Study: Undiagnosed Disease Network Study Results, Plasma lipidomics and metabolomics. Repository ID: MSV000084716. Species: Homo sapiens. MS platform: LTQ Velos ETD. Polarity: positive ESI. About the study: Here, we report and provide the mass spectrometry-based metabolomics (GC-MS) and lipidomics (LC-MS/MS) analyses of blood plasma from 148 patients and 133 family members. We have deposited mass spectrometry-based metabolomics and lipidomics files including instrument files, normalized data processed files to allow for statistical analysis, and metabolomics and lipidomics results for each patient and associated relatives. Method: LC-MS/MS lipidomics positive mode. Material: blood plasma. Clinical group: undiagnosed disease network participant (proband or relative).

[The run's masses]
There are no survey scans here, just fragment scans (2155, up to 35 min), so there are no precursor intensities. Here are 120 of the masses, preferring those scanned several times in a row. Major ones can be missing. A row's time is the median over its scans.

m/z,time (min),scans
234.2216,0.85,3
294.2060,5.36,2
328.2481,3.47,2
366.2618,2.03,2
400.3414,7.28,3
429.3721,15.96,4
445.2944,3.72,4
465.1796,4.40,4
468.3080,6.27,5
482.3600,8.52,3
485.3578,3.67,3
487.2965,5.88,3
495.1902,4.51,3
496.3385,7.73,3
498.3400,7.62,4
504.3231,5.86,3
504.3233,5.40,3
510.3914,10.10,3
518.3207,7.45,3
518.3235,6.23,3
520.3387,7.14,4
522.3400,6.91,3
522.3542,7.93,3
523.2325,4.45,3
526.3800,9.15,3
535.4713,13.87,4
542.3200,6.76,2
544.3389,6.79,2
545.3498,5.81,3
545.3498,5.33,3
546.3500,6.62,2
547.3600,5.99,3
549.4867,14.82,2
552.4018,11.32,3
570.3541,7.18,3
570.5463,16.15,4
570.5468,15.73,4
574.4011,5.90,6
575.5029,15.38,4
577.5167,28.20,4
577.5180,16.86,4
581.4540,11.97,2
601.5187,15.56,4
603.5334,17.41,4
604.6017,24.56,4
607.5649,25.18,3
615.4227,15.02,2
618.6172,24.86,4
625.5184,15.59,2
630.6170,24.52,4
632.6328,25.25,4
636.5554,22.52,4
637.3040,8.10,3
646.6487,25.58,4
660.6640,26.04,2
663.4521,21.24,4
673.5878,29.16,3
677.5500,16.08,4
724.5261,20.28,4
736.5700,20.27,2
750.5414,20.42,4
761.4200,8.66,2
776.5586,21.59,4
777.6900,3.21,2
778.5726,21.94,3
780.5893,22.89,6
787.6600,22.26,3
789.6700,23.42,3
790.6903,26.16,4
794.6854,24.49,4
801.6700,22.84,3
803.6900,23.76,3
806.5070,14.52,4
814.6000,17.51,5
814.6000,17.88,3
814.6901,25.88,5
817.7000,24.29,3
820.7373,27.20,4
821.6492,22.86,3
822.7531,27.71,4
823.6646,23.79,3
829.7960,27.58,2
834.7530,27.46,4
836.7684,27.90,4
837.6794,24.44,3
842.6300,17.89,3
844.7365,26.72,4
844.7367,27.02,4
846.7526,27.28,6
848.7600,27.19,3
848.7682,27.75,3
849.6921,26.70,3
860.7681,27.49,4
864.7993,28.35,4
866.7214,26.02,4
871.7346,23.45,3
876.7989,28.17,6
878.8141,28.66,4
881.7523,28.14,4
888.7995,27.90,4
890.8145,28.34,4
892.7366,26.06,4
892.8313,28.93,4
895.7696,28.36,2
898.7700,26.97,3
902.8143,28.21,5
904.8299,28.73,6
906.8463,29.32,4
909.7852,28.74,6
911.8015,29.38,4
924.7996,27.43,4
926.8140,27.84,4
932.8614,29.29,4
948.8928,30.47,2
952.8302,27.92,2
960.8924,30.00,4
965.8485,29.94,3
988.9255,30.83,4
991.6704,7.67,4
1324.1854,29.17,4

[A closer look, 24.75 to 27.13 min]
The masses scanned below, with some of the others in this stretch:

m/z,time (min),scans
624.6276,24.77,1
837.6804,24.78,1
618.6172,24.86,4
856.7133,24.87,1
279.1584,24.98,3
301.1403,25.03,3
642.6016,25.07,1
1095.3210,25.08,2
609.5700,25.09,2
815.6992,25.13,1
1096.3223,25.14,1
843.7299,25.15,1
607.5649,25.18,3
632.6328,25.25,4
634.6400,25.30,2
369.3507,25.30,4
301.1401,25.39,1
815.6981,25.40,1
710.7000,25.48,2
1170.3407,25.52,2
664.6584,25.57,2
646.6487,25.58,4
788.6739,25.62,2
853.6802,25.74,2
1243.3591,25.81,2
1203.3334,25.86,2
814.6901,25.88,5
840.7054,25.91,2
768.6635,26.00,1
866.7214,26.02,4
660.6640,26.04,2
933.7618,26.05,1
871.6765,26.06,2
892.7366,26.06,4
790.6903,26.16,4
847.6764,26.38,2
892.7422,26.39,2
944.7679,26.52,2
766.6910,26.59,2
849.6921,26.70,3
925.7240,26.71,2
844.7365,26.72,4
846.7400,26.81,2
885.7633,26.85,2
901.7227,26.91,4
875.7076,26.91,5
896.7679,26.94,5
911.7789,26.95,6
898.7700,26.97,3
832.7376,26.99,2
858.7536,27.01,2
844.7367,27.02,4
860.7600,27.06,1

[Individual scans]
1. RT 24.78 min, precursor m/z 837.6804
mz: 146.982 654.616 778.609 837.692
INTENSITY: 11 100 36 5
Probably SM 42:1;O2, C47H95N2O6P, as [M+Na]+.
Peak assignments:
837.692 = C47H95N2NaO6P+ precursor
778.609 = C44H86NNaO6P+ (loss of C3H9N)
146.982 = C2H5NaO4P+

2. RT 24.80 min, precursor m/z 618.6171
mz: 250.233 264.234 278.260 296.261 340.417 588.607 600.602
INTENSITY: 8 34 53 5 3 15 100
Ion formula probably C41H80NO2+. This scan alone may not settle the call.

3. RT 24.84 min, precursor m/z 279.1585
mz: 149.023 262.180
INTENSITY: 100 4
C16H23O4+; most likely C16H22O4 as [M+H]+. No structure assigned. Likely class: Benzene and substituted derivatives.
Peak assignments:
149.023 = C8H5O3+ (loss of C8H18O)
Ranked candidates for C16H22O4 [M+H]+:
0.27 Dibutyl phthalate, CCCCOC(=O)c1ccccc1C(=O)OCCCC
0.06 Diisobutyl phthalate, CC(C)COC(=O)c1ccccc1C(=O)OCC(C)C
0.05 Octyl hydrogen phthalate, CCCCCCCCOC(=O)c1ccccc1C(=O)O
0.62 other

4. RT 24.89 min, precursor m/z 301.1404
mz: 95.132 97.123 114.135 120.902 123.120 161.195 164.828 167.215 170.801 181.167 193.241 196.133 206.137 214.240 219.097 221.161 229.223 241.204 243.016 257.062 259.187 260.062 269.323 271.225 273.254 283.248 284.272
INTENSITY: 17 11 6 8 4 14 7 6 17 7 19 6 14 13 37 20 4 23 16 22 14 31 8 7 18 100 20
Ion formula probably C16H22NaO4+. This scan alone may not settle the call. Much of the strong signal is not assigned to this ion.

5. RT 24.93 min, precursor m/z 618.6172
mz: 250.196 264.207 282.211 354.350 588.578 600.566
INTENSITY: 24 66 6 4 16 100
Composition C41H80NO2+; not identified further. This scan alone may not settle the call. Much of the strong signal is not assigned to this ion.

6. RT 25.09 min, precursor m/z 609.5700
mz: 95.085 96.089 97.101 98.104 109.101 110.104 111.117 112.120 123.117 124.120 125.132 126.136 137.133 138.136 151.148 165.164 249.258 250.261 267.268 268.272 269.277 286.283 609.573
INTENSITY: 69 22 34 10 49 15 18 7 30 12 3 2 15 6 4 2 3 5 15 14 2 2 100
Low-mass fragments fit 151.148 C11H19+, 137.133 C10H17+, 123.117 C9H15+, 111.117 C8H15+, 109.101 C8H13+, 97.101 C7H13+, 95.085 C7H11+. Tentative formulas, best first: C41H73N2O+ 0.12. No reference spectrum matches.

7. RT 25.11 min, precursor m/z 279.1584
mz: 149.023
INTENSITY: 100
C16H23O4+; most likely C16H22O4 as [M+H]+. No structure assigned.
Peak assignments:
149.023 = C8H5O3+ (loss of C8H18O)
Ranked candidates for C16H22O4 [M+H]+:
0.27 Dibutyl phthalate, CCCCOC(=O)c1ccccc1C(=O)OCCCC
0.07 Diisobutyl phthalate, CC(C)COC(=O)c1ccccc1C(=O)OCC(C)C
0.07 Octyl hydrogen phthalate, CCCCCCCCOC(=O)c1ccccc1C(=O)O
0.59 other

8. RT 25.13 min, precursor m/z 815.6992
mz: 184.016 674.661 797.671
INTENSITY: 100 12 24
Ion formula probably C47H96N2O6P+.
Peak assignments:
184.016 = C7H7NO3P+

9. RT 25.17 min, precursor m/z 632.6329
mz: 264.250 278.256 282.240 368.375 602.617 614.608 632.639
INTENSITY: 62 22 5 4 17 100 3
Composition C42H82NO2+; not identified further. This scan alone may not settle the call. Much of the strong signal is not assigned to this ion.

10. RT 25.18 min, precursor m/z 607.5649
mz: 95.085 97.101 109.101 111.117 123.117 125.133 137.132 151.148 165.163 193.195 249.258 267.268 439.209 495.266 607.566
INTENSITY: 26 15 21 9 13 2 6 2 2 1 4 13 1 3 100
Composition C39H75O4+; not identified further.
Peak assignments:
607.566 = C39H75O4+ precursor
267.268 = C18H35O+
249.258 = C18H33+
193.195 = C14H25+
165.163 = C12H21+
151.148 = C11H19+
137.132 = C10H17+
125.133 = C9H17+
123.117 = C9H15+
111.117 = C8H15+
109.101 = C8H13+
97.101 = C7H13+
95.085 = C7H11+

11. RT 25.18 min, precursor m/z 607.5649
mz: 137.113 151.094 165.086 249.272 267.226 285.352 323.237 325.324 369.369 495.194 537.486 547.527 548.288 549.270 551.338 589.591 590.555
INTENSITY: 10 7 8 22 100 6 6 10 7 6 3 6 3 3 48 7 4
Composition C39H75O4+; not identified further. This scan alone may not settle the call.

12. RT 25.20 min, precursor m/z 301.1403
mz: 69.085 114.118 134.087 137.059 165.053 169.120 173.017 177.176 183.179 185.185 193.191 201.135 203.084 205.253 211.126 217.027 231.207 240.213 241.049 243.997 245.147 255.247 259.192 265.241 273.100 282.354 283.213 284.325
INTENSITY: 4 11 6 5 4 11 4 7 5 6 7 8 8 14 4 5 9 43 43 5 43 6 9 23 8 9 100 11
Ion formula probably C16H22NaO4+. This scan alone may not settle the call. Much of the strong signal is not assigned to this ion.

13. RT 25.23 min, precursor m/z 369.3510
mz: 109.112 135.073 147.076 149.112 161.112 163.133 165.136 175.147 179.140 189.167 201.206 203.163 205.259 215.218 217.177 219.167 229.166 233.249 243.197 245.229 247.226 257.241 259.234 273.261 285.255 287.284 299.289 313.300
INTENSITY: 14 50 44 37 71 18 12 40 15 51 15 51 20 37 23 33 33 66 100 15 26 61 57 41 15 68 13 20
Ion formula probably C27H45+. This scan alone may not settle the call. Much of the strong signal is not assigned to this ion.

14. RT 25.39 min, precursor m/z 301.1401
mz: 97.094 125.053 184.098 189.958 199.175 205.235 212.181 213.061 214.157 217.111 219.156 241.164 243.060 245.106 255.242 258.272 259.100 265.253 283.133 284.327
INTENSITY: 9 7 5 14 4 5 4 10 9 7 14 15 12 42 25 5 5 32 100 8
Ion formula probably C16H22NaO4+. This scan alone may not settle the call.

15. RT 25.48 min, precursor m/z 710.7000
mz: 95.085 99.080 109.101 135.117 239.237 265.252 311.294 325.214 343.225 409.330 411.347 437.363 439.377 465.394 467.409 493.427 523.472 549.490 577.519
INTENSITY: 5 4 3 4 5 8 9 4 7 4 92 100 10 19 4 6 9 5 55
Ion formula probably C45H92NO4+. Much of the strong signal is not assigned to this ion.

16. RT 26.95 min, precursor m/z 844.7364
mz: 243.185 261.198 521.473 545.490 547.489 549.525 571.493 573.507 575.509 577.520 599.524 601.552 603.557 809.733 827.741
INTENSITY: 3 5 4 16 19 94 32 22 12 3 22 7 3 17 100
Composition C53H98NO6+; not identified further. Likely class: Glycerolipids. This scan alone may not settle the call.
Peak assignments:
599.524 = C36H71O6+
573.507 = C34H69O6+
571.493 = C34H67O6+
549.525 = C36H69O3+

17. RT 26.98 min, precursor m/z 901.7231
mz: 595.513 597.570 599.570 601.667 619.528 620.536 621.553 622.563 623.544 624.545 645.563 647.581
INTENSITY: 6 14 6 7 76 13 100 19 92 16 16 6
Composition C57H98NaO6+; not identified further. This scan alone may not settle the call.

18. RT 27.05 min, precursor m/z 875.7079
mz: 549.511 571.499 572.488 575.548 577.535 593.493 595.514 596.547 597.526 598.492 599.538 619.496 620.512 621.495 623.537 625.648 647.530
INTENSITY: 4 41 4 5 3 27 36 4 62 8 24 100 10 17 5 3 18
Composition C55H96NaO6+; not identified further. This scan alone may not settle the call.

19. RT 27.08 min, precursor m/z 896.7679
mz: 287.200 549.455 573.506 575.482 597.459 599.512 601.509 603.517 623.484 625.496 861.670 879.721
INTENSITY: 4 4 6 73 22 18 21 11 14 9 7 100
Composition C57H102NO6+; not identified further. Much of the strong signal is not assigned to this ion.

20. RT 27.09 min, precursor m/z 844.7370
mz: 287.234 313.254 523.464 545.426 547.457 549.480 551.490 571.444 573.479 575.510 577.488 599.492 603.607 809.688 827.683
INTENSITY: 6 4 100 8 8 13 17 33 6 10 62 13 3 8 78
Ion formula probably C53H98NO6+.

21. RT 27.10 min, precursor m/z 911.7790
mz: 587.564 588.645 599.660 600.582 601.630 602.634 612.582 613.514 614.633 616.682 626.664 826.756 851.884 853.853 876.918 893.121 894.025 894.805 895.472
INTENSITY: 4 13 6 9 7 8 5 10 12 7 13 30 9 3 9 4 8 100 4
Composition C57H103N2O6+; not identified further. This ion alone may not settle the call.

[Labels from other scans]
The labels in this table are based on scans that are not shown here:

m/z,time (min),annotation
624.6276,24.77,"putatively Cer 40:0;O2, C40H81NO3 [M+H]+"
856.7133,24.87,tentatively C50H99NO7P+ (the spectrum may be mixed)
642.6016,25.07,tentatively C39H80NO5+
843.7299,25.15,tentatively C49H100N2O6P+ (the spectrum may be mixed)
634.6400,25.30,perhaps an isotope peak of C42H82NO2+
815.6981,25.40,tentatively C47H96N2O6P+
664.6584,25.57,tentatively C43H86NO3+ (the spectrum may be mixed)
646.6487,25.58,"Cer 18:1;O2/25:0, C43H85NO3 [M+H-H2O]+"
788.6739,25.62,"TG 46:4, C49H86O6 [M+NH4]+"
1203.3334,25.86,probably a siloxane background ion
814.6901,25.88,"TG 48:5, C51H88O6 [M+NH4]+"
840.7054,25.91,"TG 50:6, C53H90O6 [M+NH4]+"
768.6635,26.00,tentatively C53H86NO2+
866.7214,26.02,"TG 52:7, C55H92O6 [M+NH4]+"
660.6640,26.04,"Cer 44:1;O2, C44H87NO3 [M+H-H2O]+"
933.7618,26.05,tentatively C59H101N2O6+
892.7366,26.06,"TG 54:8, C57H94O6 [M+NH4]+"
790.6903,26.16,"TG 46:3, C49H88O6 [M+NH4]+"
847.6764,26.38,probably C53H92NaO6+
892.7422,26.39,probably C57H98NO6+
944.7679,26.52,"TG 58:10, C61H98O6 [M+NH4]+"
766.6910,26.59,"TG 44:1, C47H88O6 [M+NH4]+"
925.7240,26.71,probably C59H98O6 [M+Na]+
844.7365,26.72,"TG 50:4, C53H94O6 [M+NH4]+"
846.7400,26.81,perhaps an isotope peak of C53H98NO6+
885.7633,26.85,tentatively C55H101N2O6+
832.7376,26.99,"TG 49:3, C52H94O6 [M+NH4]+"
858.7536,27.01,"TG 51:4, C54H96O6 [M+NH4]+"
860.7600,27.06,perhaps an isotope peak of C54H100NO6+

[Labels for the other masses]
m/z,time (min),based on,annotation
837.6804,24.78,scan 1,"likely SM 42:1;O2, C47H95N2O6P [M+Na]+"
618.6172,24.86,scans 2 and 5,tentatively C41H80NO2+
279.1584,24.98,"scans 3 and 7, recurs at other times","probably C16H22O4 [M+H]+ (perhaps background, or a peak's tail)"
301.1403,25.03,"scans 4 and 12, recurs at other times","tentatively C16H22NaO4+ (the spectrum may be mixed) (perhaps background, or a peak's tail)"
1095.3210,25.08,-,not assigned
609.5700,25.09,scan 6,not assigned
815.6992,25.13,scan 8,tentatively C47H96N2O6P+
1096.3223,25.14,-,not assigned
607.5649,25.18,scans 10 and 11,C39H75O4+
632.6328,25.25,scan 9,probably C42H82NO2+ (the spectrum may be mixed)
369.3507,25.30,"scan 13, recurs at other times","tentatively C27H45+ (the spectrum may be mixed) (perhaps background, or a peak's tail)"
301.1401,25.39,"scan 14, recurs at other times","tentatively C16H22NaO4+ (perhaps background, or a peak's tail)"
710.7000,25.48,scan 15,tentatively C45H92NO4+ (the spectrum may be mixed)
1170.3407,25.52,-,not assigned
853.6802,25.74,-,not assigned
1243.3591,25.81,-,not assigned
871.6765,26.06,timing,probably [M+Na]+ of the molecule that gives 866.7214 (TG 52:7)
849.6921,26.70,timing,probably [M+Na]+ of the molecule that gives 844.7365 (TG 50:4)
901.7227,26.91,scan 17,probably C57H98NaO6+
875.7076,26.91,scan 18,probably C55H96NaO6+
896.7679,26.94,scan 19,probably C57H102NO6+ (the spectrum may be mixed)
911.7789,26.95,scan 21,probably C57H103N2O6+
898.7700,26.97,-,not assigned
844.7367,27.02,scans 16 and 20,probably C53H98NO6+

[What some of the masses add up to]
- At 26.02 min, 2 masses probably come from one molecule, TG 52:7 (C55H92O6): 866.7214 [M+NH4]+ and 871.6765 [M+Na]+.
- At 26.72 min, 2 masses probably come from one molecule, TG 50:4 (C53H94O6): 844.7365 [M+NH4]+ and 849.6921 [M+Na]+.